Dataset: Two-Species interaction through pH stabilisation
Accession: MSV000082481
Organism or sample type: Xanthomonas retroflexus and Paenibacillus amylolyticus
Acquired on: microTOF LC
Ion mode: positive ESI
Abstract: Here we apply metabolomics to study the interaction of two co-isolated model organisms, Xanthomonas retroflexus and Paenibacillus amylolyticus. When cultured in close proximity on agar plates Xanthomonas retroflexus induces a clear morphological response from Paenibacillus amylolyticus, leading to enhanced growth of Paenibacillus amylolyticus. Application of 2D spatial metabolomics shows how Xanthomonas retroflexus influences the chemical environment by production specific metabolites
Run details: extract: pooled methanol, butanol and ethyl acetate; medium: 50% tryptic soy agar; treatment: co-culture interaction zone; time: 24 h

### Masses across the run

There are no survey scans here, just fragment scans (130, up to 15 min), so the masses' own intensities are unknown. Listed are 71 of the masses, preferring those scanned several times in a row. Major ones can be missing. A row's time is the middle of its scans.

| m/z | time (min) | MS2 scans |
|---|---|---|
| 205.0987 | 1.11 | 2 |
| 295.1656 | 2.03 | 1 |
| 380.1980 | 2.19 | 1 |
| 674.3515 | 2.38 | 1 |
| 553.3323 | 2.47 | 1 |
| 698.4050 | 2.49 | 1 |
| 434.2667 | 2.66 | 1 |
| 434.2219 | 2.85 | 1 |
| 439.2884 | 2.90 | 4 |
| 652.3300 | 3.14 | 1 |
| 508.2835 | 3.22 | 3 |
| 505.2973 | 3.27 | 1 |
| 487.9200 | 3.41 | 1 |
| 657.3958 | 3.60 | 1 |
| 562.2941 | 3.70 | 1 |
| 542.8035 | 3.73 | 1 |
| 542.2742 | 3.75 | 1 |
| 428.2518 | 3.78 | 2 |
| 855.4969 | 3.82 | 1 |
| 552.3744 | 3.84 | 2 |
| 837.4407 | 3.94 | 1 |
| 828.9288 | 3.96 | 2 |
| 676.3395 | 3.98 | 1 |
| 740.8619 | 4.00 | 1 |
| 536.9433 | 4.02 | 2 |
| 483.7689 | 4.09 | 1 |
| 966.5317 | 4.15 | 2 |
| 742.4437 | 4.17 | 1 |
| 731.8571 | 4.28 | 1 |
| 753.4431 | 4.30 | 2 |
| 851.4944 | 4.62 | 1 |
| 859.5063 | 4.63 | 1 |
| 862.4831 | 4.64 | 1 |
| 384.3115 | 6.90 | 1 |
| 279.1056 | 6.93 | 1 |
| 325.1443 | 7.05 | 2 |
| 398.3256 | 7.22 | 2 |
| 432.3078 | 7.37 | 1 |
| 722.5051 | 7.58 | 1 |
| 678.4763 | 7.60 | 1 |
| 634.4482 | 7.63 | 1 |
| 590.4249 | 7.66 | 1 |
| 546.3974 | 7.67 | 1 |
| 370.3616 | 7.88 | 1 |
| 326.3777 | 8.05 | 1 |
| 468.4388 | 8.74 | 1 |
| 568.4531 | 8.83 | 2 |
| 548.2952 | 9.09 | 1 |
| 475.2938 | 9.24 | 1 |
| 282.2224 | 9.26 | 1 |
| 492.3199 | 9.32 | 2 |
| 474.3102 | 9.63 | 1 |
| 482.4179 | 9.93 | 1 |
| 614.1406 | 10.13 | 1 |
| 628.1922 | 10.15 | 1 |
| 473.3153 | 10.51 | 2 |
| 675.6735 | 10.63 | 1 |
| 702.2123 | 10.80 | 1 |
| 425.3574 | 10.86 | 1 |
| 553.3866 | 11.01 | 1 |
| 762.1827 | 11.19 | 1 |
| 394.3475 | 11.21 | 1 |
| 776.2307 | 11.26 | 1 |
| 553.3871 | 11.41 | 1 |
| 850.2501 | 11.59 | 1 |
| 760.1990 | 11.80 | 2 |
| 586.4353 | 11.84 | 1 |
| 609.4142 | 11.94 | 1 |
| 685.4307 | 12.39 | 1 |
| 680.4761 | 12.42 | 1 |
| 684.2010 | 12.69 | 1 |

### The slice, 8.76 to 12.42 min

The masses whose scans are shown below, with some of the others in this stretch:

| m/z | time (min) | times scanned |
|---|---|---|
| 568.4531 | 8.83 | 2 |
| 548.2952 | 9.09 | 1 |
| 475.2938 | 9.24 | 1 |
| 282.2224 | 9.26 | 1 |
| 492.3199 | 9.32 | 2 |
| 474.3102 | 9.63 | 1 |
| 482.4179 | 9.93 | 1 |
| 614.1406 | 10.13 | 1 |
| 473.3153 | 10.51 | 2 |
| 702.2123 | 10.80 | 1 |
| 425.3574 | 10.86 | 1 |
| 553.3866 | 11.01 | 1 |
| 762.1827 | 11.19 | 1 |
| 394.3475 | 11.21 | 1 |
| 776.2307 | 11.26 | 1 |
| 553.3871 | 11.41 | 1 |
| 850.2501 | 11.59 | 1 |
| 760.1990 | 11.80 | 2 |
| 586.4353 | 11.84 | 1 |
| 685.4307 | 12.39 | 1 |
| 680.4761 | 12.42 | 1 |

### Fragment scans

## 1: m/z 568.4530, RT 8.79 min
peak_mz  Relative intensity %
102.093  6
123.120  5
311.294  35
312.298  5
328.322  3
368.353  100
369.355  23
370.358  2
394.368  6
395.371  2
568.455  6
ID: Likely formula C33H61NO6 ([M+H]+, ion C33H62NO6+). Estimated probability 0.85.
Chance of each structure for C33H61NO6 [M+H]+: CCCCCCCCCCCCCCCCCC(=O)OCCN1C(C)(C)CC(OC(=O)CCC(=O)O)CC1(C)C (in silico) (21%); none of these (79%)
Peak formulas, by exact mass: 102.093 C5H12NO+; 311.294 C20H39O2+; 368.353 C23H46NO2+; 394.368 C25H48NO2+ (loss of C8H14O4); 568.455 C33H62NO6+ precursor

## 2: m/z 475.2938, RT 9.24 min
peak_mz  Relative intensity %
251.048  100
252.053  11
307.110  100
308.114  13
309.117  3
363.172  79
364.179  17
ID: Tentatively bis(2,4-ditert-butylphenyl) hydrogen phosphate, CC(C)(C)c1ccc(OP(=O)(O)Oc2ccc(C(C)(C)C)cc2C(C)(C)C)c(C(C)(C)C)c1 (C28H43O4P, [M+H]+). Estimated probability 0.57. Class: Organic phosphoric acids and derivatives.
Chance of each structure for C28H43O4P [M+H]+: bis(2,4-ditert-butylphenyl) hydrogen phosphate, CC(C)(C)c1ccc(OP(=O)(O)Oc2ccc(C(C)(C)C)cc2C(C)(C)C)c(C(C)(C)C)c1 (57%); none of these (43%)
Peak formulas, by exact mass: 307.110 C16H20O4P+ (loss of C12H24); 363.172 C20H28O4P+ (loss of C8H16)

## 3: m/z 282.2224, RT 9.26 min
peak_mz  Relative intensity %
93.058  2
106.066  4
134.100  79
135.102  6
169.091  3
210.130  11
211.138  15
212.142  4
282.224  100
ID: Composition C20H28N+; not identified further.

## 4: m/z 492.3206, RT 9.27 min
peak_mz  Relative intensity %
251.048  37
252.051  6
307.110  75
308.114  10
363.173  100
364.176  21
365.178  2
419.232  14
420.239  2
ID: Appears at about the same time as scan 2, and together they fit one molecule, C28H43O4P, as [M+H]+ there and [M+NH4]+ here. Tentatively bis(2,4-ditert-butylphenyl) hydrogen phosphate, CC(C)(C)c1ccc(OP(=O)(O)Oc2ccc(C(C)(C)C)cc2C(C)(C)C)c(C(C)(C)C)c1 (C28H43O4P, [M+NH4]+). Estimated probability 0.64. Class: Organic phosphoric acids and derivatives.
Chance of each structure for C28H43O4P [M+NH4]+: bis(2,4-ditert-butylphenyl) hydrogen phosphate, CC(C)(C)c1ccc(OP(=O)(O)Oc2ccc(C(C)(C)C)cc2C(C)(C)C)c(C(C)(C)C)c1 (64%); bis(2,6-ditert-butylphenyl) hydrogen phosphate, CC(C)(C)c1cccc(C(C)(C)C)c1OP(=O)(O)Oc1c(C(C)(C)C)cccc1C(C)(C)C (4%); bis(3,5-ditert-butylphenyl) hydrogen phosphate, CC(C)(C)c1cc(OP(=O)(O)Oc2cc(C(C)(C)C)cc(C(C)(C)C)c2)cc(C(C)(C)C)c1 (3%); none of these (29%)
Peak formulas, by exact mass: 307.110 C16H20O4P+ (loss of C12H27N); 363.173 C20H28O4P+ (loss of C8H19N); 419.232 C24H36O4P+ (loss of C4H11N)

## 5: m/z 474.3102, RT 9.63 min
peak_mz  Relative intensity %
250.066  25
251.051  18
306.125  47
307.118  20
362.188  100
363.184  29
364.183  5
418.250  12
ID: Ion formula probably C28H45NO3P+. This scan alone may not settle the call. Estimated probability 0.66.
Chance of each structure for C28H44NO3P [M+H]+: CC(C)(C)c1ccc(OP(N)(=O)Oc2ccc(C(C)(C)C)cc2C(C)(C)C)c(C(C)(C)C)c1 (in silico) (11%); none of these (89%)
Peak formulas, by exact mass: 306.125 C16H21NO3P+ (loss of C12H24); 362.188 C20H29NO3P+ (loss of C8H16); 418.250 C24H37NO3P+ (loss of C4H8)

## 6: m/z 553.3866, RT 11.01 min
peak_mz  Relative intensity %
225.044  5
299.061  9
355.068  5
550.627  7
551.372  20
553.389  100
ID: Reads as siloxane background ion. Estimated probability 0.95.

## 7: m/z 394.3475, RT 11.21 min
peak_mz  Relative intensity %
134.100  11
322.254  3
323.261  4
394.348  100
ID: [M+H]+ of C28H43N, probably DODPA, CC(C)(C)CC(C)(C)c1ccc(Nc2ccc(C(C)(C)CC(C)(C)C)cc2)cc1.

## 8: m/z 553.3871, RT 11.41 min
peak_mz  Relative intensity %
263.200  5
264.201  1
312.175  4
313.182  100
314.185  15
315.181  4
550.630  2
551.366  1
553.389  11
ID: Likely formula C30H58O5S ([M+Na]+, ion C30H58NaO5S+). Estimated probability 0.71.
Chance of each structure for C30H58O5S [M+Na]+: Didodecyl 3,3'-sulphinylbispropionate, CCCCCCCCCCCCOC(=O)CC[S+]([O-])CCC(=O)OCCCCCCCCCCCC (37%); none of these (63%)

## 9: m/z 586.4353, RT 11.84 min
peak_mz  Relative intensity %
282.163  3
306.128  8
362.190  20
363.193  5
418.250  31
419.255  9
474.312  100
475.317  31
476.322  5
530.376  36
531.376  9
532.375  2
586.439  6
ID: Likely formula C36H60NO3P ([M+H]+, ion C36H61NO3P+). Estimated probability 0.83. Class: Benzene and substituted derivatives.
Chance of each structure for C36H60NO3P [M+H]+: CCCCN(CCCC)P(=O)(Oc1ccc(C(C)(C)C)cc1C(C)(C)C)Oc1ccc(C(C)(C)C)cc1C(C)(C)C (in silico) (11%); CC(C)(C)c1cc(C(C)(C)C)c(OP(N)(=O)Oc2c(C(C)(C)C)cc(C(C)(C)C)cc2C(C)(C)C)c(C(C)(C)C)c1 (in silico) (3%); none of these (86%)
Peak formulas, by exact mass: 362.190 C20H29NO3P+; 418.250 C24H37NO3P+ (loss of C12H24); 474.312 C28H45NO3P+ (loss of C8H16); 530.376 C32H53NO3P+ (loss of C4H8); 586.439 C36H61NO3P+ precursor

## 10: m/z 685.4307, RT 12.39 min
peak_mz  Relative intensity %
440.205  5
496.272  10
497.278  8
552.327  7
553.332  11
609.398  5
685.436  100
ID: Ion formula probably C42H63NaO4P+. This ion alone may not settle the call.

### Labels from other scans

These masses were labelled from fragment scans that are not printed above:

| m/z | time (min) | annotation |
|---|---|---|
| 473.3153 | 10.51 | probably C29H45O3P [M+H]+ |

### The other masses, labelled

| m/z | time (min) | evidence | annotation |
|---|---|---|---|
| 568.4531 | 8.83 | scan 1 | probably C33H61NO6 [M+H]+ |
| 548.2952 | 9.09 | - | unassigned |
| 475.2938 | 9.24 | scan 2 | tentatively bis(2,4-ditert-butylphenyl) hydrogen phosphate, C28H43O4P [M+H]+, usually a lab contaminant |
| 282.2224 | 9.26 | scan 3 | probably C20H28N+ |
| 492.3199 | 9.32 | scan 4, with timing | probably [M+NH4]+ of the molecule that gives 475.2938 (C28H43O4P), usually a lab contaminant |
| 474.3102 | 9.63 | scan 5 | tentatively C28H45NO3P+ |
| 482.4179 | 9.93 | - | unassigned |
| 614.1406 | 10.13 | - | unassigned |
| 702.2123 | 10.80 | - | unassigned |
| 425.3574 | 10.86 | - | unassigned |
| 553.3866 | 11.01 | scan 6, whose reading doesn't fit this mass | unassigned |
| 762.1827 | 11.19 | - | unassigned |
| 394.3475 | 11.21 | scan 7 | likely DODPA, C28H43N [M+H]+, usually a lab contaminant |
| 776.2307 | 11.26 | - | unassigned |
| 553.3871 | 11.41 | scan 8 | probably C30H58O5S [M+Na]+ |
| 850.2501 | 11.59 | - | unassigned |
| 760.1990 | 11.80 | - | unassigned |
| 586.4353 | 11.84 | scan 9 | probably C36H60NO3P [M+H]+ |
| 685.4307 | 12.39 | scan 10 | tentatively C42H63NaO4P+ |
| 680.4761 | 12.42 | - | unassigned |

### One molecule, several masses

- At 9.24 min, 2 masses probably come from one molecule, tentatively bis(2,4-ditert-butylphenyl) hydrogen phosphate (C28H43O4P), usually a lab contaminant: 475.2938 [M+H]+ and 492.3199 [M+NH4]+.